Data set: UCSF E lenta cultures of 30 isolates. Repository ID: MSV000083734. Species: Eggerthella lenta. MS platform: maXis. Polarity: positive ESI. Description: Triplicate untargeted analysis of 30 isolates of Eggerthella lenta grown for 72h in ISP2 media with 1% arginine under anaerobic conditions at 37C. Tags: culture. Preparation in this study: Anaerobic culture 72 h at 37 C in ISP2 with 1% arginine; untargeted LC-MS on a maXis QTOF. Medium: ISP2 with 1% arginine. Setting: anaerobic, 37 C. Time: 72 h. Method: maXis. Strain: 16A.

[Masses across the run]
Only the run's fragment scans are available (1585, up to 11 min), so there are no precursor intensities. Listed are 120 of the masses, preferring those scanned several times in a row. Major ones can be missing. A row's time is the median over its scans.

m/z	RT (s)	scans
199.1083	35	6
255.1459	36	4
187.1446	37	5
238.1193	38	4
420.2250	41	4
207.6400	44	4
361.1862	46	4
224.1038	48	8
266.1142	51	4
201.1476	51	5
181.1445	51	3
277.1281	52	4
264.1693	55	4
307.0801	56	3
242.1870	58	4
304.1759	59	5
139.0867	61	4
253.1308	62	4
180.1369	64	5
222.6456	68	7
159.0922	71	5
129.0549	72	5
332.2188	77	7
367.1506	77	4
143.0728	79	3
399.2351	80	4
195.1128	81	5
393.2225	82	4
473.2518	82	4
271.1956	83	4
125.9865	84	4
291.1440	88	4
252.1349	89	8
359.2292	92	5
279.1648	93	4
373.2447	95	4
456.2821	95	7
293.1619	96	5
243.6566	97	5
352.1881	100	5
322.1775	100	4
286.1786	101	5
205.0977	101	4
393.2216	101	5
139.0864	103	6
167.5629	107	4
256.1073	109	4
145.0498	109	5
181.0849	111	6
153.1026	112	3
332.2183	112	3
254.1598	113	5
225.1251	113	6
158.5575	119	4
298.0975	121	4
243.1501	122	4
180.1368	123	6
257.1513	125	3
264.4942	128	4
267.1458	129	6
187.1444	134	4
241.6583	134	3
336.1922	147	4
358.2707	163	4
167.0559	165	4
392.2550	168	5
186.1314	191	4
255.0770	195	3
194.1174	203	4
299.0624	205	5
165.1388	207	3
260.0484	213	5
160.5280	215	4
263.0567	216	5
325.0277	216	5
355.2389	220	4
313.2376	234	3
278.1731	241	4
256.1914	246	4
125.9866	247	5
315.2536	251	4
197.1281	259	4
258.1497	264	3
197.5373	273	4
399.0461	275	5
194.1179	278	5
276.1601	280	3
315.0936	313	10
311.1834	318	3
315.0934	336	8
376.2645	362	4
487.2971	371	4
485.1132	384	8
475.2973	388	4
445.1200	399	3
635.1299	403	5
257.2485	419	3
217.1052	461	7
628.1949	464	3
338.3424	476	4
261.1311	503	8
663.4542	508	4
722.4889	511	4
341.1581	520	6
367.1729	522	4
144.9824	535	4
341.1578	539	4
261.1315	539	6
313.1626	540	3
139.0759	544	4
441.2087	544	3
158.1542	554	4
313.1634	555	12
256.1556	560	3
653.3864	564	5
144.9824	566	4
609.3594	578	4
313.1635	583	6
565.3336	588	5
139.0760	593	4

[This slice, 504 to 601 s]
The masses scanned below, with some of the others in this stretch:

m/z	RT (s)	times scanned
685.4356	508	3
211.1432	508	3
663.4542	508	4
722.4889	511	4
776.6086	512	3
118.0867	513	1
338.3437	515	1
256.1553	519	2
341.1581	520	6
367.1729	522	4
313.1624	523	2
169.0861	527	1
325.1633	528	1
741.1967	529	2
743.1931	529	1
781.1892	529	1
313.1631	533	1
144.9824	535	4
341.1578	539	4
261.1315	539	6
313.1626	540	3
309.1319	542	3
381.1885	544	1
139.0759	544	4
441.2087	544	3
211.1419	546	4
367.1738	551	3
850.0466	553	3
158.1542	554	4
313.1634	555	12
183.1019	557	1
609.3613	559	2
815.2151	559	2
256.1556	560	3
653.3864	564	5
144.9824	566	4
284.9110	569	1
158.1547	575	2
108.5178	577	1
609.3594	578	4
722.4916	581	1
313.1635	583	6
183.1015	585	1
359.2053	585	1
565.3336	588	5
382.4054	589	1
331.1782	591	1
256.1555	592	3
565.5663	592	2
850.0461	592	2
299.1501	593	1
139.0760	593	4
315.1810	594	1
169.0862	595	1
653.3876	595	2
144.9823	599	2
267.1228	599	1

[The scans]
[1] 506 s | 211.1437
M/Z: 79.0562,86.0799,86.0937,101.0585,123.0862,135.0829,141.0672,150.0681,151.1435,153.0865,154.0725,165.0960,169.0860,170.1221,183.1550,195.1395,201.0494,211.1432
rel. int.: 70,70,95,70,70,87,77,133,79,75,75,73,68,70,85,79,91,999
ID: Tentative composition C11H19N2O2+. This scan alone may not settle the call.

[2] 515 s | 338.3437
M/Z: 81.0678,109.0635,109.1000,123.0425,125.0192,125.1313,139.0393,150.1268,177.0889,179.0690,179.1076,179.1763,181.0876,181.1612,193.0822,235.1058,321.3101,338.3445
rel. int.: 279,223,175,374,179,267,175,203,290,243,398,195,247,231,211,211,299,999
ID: Tentative composition C22H44NO+. This scan alone may not settle the call. Much of the strong signal is not assigned to this ion.

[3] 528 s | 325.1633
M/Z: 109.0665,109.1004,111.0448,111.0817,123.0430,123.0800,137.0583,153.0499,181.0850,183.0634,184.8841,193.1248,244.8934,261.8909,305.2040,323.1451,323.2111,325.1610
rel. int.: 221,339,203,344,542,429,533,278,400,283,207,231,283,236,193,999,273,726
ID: By mass alone: 111.0817 C7H11O+, 111.0448 C6H7O2+. Formula: undetermined. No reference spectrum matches.

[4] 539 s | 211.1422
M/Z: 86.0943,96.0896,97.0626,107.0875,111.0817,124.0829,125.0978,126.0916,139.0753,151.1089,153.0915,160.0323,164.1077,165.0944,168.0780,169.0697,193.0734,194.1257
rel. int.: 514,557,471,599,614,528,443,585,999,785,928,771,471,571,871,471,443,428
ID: Formula: undetermined. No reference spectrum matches.

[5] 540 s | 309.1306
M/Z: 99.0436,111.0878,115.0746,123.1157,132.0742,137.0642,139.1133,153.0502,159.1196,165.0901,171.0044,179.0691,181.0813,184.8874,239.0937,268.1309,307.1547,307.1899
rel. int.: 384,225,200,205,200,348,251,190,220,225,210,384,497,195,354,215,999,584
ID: Formula: undetermined. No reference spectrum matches.

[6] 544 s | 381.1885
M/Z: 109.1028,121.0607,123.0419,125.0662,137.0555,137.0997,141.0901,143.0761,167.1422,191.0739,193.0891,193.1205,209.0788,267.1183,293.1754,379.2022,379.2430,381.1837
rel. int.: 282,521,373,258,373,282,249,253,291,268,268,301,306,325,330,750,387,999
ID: Formula: undetermined. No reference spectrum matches.

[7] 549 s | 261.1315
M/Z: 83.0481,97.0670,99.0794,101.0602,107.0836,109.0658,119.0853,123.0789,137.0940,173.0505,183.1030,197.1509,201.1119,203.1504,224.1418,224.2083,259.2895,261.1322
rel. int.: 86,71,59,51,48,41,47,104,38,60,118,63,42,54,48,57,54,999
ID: Mass differences fit C6H10O5 to 99.0794. By mass alone: 119.0853 C9H11+, 109.0658 C7H9O+. Formula: undetermined. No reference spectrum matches.

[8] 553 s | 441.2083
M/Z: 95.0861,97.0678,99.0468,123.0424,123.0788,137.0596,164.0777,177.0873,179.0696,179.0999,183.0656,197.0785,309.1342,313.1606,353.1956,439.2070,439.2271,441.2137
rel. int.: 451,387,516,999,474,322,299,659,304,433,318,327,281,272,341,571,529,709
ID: By mass alone: 95.0861 C7H11+. Formula: undetermined. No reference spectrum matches.

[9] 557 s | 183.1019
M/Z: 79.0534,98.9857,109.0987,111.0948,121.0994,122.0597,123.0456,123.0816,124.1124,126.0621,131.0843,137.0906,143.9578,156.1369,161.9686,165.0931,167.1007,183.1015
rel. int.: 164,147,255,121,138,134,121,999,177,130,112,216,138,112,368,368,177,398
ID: Tentative composition C10H15O3+.

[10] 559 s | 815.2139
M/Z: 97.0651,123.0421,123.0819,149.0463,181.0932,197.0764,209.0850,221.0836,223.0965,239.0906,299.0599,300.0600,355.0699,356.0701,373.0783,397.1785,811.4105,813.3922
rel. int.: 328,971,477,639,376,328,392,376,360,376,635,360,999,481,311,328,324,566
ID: Likely siloxane background ion. This scan alone may not settle the call. Confidence 0.93.

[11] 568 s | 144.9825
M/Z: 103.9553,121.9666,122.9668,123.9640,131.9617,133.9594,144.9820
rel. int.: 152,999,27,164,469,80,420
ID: Likely inorganic or metal-containing ion. Confidence 0.80.

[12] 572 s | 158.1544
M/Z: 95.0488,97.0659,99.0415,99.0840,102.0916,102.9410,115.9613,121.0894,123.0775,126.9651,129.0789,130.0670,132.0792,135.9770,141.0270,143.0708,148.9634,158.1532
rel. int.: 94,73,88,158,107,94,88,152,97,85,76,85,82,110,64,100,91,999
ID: Tentative composition C9H20NO+.

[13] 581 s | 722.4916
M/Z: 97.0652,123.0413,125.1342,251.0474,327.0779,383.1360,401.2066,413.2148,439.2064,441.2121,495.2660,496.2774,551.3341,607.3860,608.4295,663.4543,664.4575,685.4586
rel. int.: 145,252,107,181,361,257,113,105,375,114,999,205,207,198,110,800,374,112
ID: Formula: undetermined. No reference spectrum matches.

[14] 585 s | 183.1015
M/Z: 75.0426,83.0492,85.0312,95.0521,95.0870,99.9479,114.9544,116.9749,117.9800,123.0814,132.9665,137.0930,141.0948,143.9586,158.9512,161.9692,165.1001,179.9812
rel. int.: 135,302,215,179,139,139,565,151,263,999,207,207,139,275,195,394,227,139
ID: Composition C10H15O3+; not identified further. Much of the strong signal is not assigned to this ion.

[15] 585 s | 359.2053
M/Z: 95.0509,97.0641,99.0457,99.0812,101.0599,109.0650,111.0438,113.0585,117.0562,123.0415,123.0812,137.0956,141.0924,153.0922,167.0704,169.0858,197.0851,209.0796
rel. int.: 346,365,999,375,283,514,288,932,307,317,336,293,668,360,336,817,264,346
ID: By mass alone: 153.0922 C9H13O2+, 123.0812 C8H11O+, 99.0812 C6H11O+. Formula: undetermined. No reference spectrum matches.

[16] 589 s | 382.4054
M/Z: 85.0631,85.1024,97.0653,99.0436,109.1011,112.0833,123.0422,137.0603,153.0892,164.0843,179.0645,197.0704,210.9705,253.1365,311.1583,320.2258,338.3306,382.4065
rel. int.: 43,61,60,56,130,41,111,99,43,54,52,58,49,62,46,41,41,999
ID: By mass alone: 109.1011 C8H13+, 97.0653 C6H9O+. Formula: undetermined. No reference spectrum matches.

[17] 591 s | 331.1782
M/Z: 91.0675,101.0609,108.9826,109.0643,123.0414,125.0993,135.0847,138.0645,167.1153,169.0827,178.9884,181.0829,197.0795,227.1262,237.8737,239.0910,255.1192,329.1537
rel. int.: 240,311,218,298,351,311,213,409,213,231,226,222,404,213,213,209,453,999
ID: By mass alone: 101.0609 C5H9O2+. Formula: undetermined. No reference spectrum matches.

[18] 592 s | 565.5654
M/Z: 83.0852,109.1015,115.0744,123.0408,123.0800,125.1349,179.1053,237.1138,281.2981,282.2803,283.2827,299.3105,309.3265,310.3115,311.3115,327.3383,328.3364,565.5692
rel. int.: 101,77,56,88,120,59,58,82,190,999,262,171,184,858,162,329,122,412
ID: Tentatively N-[2-(hexadecanoylamino)ethyl]octadecanamide, CCCCCCCCCCCCCCCCCC(=O)NCCNC(=O)CCCCCCCCCCCCCCC or a related isomer (C36H72N2O2, [M+H]+). This scan alone may not settle the call. Confidence 0.69.
Annotated peaks: 83.0852 = C6H11+ | 109.1015 = C8H13+ | 123.0800 = C8H11O+ | 282.2803 = C18H36NO+ | 309.3265 = C20H41N2+ | 310.3115 = C20H40NO+ | 327.3383 = C20H43N2O+ | 565.5692 = C36H73N2O2+ (precursor)

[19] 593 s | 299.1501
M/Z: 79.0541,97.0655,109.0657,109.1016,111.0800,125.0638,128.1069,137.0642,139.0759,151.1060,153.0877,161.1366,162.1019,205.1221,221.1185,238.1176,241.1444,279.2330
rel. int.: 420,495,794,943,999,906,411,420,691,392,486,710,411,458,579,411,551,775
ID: Tentative composition C15H23O6+. Much of the strong signal is not assigned to this ion.

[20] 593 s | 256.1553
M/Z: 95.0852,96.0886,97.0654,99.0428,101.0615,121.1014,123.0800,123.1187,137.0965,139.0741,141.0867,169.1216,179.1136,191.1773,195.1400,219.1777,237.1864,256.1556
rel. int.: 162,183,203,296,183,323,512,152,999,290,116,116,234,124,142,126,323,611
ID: Tentative composition C13H22NO4+.

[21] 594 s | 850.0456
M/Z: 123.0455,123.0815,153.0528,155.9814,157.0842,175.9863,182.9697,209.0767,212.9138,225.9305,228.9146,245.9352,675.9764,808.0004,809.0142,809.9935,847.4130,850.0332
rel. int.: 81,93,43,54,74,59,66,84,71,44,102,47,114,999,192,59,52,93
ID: Mass differences fit C3H6 to 808.0004. By mass alone: 123.0815 C8H11O+. Formula: undetermined. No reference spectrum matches.

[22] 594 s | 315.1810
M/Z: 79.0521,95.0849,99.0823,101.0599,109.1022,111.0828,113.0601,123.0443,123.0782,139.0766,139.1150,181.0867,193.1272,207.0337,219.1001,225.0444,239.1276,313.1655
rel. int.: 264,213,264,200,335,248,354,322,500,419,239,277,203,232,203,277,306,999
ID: Tentative composition C16H27O6+. Much of the strong signal is not assigned to this ion.

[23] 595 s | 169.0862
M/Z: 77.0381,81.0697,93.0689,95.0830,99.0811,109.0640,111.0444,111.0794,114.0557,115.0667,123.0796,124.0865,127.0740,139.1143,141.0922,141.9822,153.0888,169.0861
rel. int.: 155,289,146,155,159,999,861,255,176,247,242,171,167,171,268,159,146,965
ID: C9H13O3+; most likely C9H12O3 as [M+H]+. No structure assigned. Confidence 0.80.
Ranked candidates for C9H12O3 [M+H]+: 2-(3-oxobutyl)cyclopentane-1,3-dione, CC(=O)CCC1C(=O)CCC1=O, p=0.12 | 3-[(E)-pent-1-enyl]oxolane-2,5-dione, CCCC=CC1CC(=O)OC1=O, p=0.07 | 8-oxaspiro[4.5]decane-7,9-dione, O=C1CC2(CCCC2)CC(=O)O1, p=0.04 | 3-[(E)-but-1-enyl]-4-methyloxolane-2,5-dione, CCC=CC1C(=O)OC(=O)C1C, p=0.03 | none of these, p=0.74
Annotated peaks: 77.0381 = C6H5+ (loss of C3H8O3) | 81.0697 = C6H9+ (loss of C3H4O3) | 99.0811 = C6H11O+ (loss of C3H2O2) | 109.0640 = C7H9O+ (loss of C2H4O2) | 111.0444 = C6H7O2+ (loss of C3H6O) | 141.0922 = C8H13O2+ (loss of CO) | 169.0861 = C9H13O3+ (precursor)

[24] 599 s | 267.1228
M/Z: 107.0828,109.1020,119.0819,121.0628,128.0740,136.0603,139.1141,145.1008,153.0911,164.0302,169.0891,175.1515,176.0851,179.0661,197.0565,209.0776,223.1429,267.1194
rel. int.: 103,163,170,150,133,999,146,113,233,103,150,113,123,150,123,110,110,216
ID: Tentative composition C12H20NaO5+. The call may need more than this one scan. Much of the strong signal is not assigned to this ion.

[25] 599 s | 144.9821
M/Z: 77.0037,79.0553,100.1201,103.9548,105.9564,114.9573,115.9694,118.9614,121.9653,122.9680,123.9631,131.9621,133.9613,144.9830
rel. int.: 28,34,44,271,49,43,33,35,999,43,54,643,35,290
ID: Likely inorganic or metal-containing ion. Confidence 0.80.

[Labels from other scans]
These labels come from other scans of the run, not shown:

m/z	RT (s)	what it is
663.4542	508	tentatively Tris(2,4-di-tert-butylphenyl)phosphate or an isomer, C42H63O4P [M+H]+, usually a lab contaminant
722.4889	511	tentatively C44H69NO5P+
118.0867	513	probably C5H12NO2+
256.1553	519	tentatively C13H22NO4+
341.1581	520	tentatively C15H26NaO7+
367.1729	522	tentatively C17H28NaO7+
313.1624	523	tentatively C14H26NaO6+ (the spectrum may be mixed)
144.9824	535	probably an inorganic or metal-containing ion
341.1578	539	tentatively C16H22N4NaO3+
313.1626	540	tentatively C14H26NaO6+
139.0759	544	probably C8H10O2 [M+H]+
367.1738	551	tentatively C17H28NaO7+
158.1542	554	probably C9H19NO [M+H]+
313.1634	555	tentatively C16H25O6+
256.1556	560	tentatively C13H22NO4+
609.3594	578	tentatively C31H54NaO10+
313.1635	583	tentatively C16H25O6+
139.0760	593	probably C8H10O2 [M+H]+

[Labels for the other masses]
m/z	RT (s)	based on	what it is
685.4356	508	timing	probably [M+Na]+ of the molecule that gives 663.4542 (tentatively Tris(2,4-di-tert-butylphenyl)phosphate or an isomer), usually a lab contaminant
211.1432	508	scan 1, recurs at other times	tentatively C11H19N2O2+ (perhaps background, or a peak's tail)
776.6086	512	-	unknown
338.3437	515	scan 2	tentatively C22H44NO+ (the spectrum may be mixed)
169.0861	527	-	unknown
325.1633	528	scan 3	unknown
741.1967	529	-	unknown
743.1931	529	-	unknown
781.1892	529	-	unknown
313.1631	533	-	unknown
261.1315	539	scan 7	unknown
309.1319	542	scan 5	unknown
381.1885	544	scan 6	unknown
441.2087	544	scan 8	unknown
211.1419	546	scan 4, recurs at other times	unknown (perhaps background, or a peak's tail)
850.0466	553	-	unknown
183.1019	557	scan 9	tentatively C10H15O3+
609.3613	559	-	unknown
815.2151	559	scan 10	probably a siloxane background ion
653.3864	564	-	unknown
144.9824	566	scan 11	probably an inorganic or metal-containing ion
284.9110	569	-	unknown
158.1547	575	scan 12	tentatively C9H20NO+
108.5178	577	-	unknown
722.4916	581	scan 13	unknown
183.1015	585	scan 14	probably C10H15O3+ (the spectrum may be mixed)
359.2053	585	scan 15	unknown
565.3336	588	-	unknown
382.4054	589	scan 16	unknown
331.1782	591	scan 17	unknown
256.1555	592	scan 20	tentatively C13H22NO4+
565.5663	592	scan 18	tentatively N-[2-(hexadecanoylamino)ethyl]octadecanamide or an isomer, C36H72N2O2 [M+H]+, usually a lab contaminant
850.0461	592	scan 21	unknown
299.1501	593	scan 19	tentatively C15H23O6+ (the spectrum may be mixed)
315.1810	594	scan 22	tentatively C16H27O6+ (the spectrum may be mixed)
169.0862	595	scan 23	probably C9H12O3 [M+H]+
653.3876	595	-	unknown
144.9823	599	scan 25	probably an inorganic or metal-containing ion
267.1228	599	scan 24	tentatively C12H20NaO5+ (the spectrum may be mixed)

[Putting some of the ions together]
- At 508 s, 2 masses probably come from one molecule, tentatively Tris(2,4-di-tert-butylphenyl)phosphate or an isomer (C42H63O4P), usually a lab contaminant: 663.4542 [M+H]+ and 685.4356 [M+Na]+.